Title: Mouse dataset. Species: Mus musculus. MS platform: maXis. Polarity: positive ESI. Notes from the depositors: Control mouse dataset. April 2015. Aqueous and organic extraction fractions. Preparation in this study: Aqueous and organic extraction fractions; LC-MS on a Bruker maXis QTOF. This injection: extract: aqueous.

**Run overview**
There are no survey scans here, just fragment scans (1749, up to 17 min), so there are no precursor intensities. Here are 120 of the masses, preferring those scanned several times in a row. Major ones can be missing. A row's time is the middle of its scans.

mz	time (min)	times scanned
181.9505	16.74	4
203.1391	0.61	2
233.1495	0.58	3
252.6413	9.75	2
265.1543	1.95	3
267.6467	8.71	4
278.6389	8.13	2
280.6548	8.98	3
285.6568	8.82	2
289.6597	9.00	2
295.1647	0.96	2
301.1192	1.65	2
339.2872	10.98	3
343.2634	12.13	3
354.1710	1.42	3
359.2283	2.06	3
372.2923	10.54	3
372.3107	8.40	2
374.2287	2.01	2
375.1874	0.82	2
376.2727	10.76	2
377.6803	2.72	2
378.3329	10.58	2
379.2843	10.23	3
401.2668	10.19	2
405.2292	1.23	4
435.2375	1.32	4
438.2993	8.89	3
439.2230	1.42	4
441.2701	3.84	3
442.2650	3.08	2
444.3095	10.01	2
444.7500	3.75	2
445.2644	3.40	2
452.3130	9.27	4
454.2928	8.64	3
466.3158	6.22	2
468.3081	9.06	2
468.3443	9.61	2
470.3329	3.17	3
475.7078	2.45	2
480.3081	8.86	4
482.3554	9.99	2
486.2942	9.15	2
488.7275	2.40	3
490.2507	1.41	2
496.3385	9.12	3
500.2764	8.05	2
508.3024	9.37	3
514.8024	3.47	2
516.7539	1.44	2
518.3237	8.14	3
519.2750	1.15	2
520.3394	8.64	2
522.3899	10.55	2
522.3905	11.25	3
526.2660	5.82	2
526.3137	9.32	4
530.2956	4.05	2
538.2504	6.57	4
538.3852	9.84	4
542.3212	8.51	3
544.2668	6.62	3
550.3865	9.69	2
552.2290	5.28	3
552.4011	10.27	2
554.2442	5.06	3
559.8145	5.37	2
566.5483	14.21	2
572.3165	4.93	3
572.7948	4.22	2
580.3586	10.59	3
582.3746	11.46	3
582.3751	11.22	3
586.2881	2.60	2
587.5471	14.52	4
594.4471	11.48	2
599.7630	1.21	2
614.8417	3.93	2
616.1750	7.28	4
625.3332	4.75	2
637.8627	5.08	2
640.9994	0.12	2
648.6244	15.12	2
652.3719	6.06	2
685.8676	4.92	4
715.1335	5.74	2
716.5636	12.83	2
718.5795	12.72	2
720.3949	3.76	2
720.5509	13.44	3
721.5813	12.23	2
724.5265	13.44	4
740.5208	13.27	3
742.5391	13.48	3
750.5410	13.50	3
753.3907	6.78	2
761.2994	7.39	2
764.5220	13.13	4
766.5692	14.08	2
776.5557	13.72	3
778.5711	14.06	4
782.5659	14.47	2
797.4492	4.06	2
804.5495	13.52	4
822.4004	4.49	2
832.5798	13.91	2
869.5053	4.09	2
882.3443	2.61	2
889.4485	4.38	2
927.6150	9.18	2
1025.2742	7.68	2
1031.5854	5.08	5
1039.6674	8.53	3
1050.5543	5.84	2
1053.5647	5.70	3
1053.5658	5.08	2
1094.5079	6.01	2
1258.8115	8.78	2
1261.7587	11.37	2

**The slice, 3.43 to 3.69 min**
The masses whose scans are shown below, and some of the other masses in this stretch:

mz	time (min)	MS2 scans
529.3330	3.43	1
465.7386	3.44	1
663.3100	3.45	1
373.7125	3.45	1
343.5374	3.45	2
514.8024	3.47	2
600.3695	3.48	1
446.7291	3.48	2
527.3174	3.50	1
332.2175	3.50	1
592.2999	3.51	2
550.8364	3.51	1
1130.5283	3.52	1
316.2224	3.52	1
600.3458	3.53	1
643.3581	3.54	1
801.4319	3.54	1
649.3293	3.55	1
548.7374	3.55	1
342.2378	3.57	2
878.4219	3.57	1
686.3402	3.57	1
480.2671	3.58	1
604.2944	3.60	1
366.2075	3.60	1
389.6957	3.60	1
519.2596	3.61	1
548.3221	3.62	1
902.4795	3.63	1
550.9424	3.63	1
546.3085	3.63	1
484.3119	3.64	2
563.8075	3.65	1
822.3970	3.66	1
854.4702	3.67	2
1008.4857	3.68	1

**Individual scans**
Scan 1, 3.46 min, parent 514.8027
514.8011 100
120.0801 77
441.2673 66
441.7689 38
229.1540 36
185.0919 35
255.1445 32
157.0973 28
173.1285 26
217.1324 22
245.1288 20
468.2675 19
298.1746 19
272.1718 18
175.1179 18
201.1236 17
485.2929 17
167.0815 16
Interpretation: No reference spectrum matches. No confident formula.

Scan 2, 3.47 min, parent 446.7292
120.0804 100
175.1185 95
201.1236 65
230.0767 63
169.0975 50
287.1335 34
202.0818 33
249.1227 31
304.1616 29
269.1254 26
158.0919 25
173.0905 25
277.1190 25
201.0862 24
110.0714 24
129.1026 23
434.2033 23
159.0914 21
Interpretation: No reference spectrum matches. No confident formula. Fragments with one fitting formula: 159.0914 C10H11N2+.

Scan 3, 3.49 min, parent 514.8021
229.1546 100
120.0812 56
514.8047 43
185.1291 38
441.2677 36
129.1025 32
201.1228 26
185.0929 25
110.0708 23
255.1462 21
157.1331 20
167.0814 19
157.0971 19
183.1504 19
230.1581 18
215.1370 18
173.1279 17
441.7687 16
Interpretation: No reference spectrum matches. No confident formula.

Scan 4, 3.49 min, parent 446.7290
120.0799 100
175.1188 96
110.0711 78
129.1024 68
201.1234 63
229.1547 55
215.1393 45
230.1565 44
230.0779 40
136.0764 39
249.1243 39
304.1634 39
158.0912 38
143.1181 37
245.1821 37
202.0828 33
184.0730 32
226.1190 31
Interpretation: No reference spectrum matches. No confident formula. Fragments with one fitting formula: 143.1181 C7H15N2O+, 136.0764 C8H10NO+.

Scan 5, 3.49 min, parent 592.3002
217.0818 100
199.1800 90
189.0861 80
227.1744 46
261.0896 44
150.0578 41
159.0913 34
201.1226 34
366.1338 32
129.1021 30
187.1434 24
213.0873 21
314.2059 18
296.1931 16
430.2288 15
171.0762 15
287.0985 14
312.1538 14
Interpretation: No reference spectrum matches. No confident formula. Fragments with one fitting formula: 159.0913 C10H11N2+.

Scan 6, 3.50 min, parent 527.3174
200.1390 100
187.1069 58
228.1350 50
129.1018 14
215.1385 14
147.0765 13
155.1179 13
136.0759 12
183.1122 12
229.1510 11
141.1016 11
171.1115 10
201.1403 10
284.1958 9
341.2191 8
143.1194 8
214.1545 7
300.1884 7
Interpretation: Best ion formula, uncertain: C24H43N6O7+. (p = 0.69).
Assigned peaks: 136.0759 C8H10NO+; 141.1016 C7H13N2O+; 147.0765 C5H11N2O3+; 155.1179 C8H15N2O+; 171.1115 C8H15N2O2+; 183.1122 C9H15N2O2+; 187.1069 C8H15N2O3+; 200.1390 C9H18N3O2+; 214.1545 C10H20N3O2+; 215.1385 C10H19N2O3+; 284.1958 C14H26N3O3+; 300.1884 C9H26N5O6+

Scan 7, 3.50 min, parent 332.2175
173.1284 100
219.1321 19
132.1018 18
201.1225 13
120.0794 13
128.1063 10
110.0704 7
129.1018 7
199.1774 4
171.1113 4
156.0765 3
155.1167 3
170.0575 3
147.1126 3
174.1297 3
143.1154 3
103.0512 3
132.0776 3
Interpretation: Composition C15H30N3O5+; not identified further. This scan alone may not settle the call. (p = 0.92).
Ranked candidates for C15H29N3O5 [M+H]+: 13% Thr-Val-Leu, CC(C)CC(NC(=O)C(NC(=O)C(N)C(C)O)C(C)C)C(=O)O; 10% Ser-Ile-Ile, CCC(C)C(NC(=O)C(NC(=O)C(N)CO)C(C)CC)C(=O)O; 9% Ser-Leu-Ile, CCC(C)C(NC(=O)C(CC(C)C)NC(=O)C(N)CO)C(=O)O; 8% Ser-Leu-Leu, CC(C)CC(NC(=O)C(CC(C)C)NC(=O)C(N)CO)C(=O)O; 8% Ser-Ile-Leu, CCC(C)C(NC(=O)C(N)CO)C(=O)NC(CC(C)C)C(=O)O; 52% none of these
Assigned peaks: 110.0704 C5H8N3+; 128.1063 C7H14NO+; 132.1018 C6H14NO2+; 173.1284 C8H17N2O2+; 201.1225 C9H17N2O3+; 219.1321 C9H19N2O4+

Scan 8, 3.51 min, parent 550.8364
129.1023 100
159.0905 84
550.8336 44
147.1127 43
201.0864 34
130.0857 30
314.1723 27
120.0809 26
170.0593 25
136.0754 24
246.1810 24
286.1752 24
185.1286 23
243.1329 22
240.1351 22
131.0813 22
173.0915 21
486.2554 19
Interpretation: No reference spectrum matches. No confident formula. Fragments with one fitting formula: 173.0915 C7H13N2O3+, 159.0905 C10H11N2+.

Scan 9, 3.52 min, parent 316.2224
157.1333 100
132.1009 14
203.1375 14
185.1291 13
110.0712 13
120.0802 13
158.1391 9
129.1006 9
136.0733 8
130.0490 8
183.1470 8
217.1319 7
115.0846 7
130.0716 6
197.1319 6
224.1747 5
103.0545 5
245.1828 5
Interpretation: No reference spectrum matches. Formula candidates: C15H30N3O4+, score 0.25. Fragments with one fitting formula: 130.0490 C5H8NO3+.

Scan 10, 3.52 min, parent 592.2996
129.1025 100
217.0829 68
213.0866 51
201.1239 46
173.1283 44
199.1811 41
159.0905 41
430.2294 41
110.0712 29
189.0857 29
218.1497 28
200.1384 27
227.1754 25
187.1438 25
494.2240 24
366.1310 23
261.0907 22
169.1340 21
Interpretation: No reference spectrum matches. No confident formula. Fragments with one fitting formula: 169.1340 C9H17N2O+, 159.0905 C10H11N2+.

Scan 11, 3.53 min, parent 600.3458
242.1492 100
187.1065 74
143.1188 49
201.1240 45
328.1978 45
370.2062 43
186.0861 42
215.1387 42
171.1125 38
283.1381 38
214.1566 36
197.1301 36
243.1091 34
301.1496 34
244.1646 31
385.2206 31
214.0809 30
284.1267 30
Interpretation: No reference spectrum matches. No confident formula.

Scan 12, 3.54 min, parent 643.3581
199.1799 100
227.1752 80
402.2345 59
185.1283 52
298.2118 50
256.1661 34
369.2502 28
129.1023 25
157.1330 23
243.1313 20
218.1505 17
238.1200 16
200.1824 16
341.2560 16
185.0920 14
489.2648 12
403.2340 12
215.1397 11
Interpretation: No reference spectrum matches. No confident formula.

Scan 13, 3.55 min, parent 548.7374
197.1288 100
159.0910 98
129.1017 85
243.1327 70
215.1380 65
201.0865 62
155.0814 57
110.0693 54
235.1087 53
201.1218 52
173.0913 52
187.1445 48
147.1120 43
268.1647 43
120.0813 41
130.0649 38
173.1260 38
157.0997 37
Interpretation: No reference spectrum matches. No confident formula. Fragments with one fitting formula: 173.0913 C7H13N2O3+, 159.0910 C10H11N2+, 147.1120 C6H15N2O2+, 130.0649 C9H8N+.

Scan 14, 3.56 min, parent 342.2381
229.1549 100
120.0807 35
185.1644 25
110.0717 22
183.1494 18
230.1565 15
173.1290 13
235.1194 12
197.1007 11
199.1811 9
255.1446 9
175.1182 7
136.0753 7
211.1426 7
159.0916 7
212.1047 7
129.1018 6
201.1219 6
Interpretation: C17H32N3O4+; most likely C17H31N3O4 as [M+H]+. No structure assigned. (p = 0.96).
Ranked candidates for C17H31N3O4 [M+H]+: 26% diprotin A, CCC(C)C(N)C(=O)N1CCCC1C(=O)NC(C(=O)O)C(C)CC; 4% Leu-Pro-Ile, CCC(C)C(NC(=O)C1CCCN1C(=O)C(N)CC(C)C)C(=O)O; 4% Leu-Pro-Leu, CC(C)CC(N)C(=O)N1CCCC1C(=O)NC(CC(C)C)C(=O)O; 66% none of these
Assigned peaks: 110.0717 C5H8N3+; 136.0753 C8H10NO+; 159.0916 C10H11N2+; 173.1290 C8H17N2O2+; 183.1494 C10H19N2O+; 185.1644 C10H21N2O+; 199.1811 C11H23N2O+; 201.1219 C9H17N2O3+; 211.1426 C11H19N2O2+; 229.1549 C11H21N2O3+

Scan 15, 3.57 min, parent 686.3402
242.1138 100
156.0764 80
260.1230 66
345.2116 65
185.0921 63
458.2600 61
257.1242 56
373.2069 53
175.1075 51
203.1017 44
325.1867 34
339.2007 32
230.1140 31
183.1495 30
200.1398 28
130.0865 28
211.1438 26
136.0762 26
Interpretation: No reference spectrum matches. No confident formula. Fragments with one fitting formula: 136.0762 C8H10NO+, 130.0865 C6H12NO2+.

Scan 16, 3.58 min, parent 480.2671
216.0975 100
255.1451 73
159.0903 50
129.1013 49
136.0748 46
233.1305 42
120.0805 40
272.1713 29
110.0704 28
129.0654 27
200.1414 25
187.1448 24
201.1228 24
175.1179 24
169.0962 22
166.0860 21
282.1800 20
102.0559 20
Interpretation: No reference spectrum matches. No confident formula. Fragments with one fitting formula: 129.0654 C5H9N2O2+, 110.0704 C5H8N3+.

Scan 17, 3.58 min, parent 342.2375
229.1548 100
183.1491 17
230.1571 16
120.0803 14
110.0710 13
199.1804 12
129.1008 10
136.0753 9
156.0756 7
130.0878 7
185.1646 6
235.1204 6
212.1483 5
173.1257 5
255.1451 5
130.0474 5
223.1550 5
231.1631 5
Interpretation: C17H32N3O4+; most likely C17H31N3O4 as [M+H]+. No structure assigned. (p = 0.98).
Ranked candidates for C17H31N3O4 [M+H]+: 20% diprotin A, CCC(C)C(N)C(=O)N1CCCC1C(=O)NC(C(=O)O)C(C)CC; 5% Leu-Pro-Ile, CCC(C)C(NC(=O)C1CCCN1C(=O)C(N)CC(C)C)C(=O)O; 75% none of these
Assigned peaks: 110.0710 C5H8N3+; 136.0753 C8H10NO+; 156.0756 C6H10N3O2+; 183.1491 C10H19N2O+; 185.1646 C10H21N2O+; 199.1804 C11H23N2O+; 229.1548 C11H21N2O3+

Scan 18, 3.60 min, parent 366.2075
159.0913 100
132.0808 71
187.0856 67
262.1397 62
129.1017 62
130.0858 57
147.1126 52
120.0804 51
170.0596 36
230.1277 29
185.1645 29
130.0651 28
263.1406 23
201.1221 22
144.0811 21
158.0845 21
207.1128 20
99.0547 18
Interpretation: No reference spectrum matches. No confident formula. Fragments with one fitting formula: 159.0913 C10H11N2+, 144.0811 C10H10N+, 132.0808 C9H10N+, 130.0651 C9H8N+, 99.0547 C4H7N2O+.

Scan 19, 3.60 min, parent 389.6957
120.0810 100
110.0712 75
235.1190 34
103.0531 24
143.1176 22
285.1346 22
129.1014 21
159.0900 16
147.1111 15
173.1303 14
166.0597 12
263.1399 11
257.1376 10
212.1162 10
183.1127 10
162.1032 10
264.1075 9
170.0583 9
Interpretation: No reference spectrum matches. No confident formula.

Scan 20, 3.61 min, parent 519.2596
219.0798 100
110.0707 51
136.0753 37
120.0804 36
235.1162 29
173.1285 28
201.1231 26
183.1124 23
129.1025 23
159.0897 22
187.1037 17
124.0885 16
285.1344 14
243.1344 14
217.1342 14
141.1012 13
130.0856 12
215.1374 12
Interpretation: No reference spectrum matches. No confident formula. Fragments with one fitting formula: 110.0707 C5H8N3+.

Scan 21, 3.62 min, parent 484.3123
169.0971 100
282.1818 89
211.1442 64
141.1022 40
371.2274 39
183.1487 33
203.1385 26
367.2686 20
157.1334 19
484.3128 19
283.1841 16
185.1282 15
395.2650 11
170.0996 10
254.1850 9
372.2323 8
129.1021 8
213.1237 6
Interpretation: C23H42N5O6+; most likely C23H41N5O6 as [M+H]+. No structure assigned. (p = 0.97). Class: Polypeptides.
Assigned peaks: 141.1022 C7H13N2O+; 157.1334 C8H17N2O+; 169.0971 C8H13N2O2+; 183.1487 C10H19N2O+; 185.1282 C9H17N2O2+; 203.1385 C9H19N2O3+; 211.1442 C11H19N2O2+; 213.1237 C10H17N2O3+; 254.1850 C13H24N3O2+; 367.2686 C19H35N4O3+; 371.2274 C17H31N4O5+; 395.2650 C20H35N4O4+ (C3H7NO2 lost); 484.3128 C23H42N5O6+ precursor

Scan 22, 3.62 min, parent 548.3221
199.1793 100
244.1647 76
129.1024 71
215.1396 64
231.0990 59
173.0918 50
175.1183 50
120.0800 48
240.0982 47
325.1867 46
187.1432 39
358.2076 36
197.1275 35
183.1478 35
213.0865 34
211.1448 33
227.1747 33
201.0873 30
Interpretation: Best ion formula, uncertain: C27H50NO8S+. This spectrum alone may not be enough to confirm it. Some main peaks are unassigned, so the spectrum may be mixed.

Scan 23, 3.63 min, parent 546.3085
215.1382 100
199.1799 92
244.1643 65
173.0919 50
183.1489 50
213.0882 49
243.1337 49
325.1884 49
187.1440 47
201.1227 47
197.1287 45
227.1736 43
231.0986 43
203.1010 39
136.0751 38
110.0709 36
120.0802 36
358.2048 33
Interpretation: C24H44N5O9+; most likely C24H43N5O9 as [M+H]+. No structure assigned. (p = 0.76).
Assigned peaks: 110.0709 C5H8N3+; 136.0751 C8H10NO+; 173.0919 C7H13N2O3+; 183.1489 C10H19N2O+; 187.1440 C9H19N2O2+; 197.1287 C10H17N2O2+; 199.1799 C11H23N2O+; 201.1227 C9H17N2O3+; 213.0882 C12H11N3O+•; 215.1382 C10H19N2O3+; 231.0986 C12H13N3O2+•; 243.1337 C11H19N2O4+; 244.1643 C11H22N3O3+

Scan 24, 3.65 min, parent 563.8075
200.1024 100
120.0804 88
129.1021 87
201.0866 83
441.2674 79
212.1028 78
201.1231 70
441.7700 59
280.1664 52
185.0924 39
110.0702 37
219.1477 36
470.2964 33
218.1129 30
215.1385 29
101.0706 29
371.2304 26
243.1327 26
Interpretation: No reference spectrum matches. No confident formula. Fragments with one fitting formula: 110.0702 C5H8N3+, 101.0706 C4H9N2O+.

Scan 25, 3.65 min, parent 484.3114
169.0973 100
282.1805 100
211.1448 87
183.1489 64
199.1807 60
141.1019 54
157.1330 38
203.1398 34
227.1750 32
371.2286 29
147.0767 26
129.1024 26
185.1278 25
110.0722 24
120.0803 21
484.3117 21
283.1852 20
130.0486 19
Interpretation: C23H42N5O6+; most likely C23H41N5O6 as [M+H]+. No structure assigned. This scan alone may not settle the call. (p = 0.88).
Assigned peaks: 141.1019 C7H13N2O+; 147.0767 C5H11N2O3+; 157.1330 C8H17N2O+; 169.0973 C8H13N2O2+; 183.1489 C10H19N2O+; 185.1278 C9H17N2O2+; 199.1807 C11H23N2O+; 203.1398 C9H19N2O3+; 211.1448 C11H19N2O2+; 227.1750 C12H23N2O2+; 282.1805 C14H24N3O3+; 371.2286 C17H31N4O5+; 484.3117 C23H42N5O6+ precursor

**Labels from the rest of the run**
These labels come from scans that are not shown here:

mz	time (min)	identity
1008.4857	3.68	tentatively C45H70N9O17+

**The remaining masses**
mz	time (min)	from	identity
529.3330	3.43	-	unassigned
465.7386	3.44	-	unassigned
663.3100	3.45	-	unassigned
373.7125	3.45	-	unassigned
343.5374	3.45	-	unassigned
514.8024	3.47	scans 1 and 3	unassigned
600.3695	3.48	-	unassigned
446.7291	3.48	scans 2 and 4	unassigned
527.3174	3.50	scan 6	tentatively C24H43N6O7+
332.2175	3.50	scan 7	probably C15H30N3O5+
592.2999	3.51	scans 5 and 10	unassigned
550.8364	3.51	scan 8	unassigned
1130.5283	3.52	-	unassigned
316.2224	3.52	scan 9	unassigned
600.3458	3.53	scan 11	unassigned
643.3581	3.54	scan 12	unassigned
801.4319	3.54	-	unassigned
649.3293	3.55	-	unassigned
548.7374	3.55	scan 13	unassigned
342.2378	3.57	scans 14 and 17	probably C17H31N3O4 [M+H]+
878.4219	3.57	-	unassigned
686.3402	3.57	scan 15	unassigned
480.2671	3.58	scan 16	unassigned
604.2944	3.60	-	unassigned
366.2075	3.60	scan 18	unassigned
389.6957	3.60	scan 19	unassigned
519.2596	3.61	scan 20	unassigned
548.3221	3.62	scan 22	tentatively C27H50NO8S+ (the spectrum may be mixed)
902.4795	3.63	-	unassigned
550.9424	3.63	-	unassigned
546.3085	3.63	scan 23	probably C24H43N5O9 [M+H]+
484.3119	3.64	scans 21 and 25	probably C23H41N5O6 [M+H]+
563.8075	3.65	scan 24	unassigned
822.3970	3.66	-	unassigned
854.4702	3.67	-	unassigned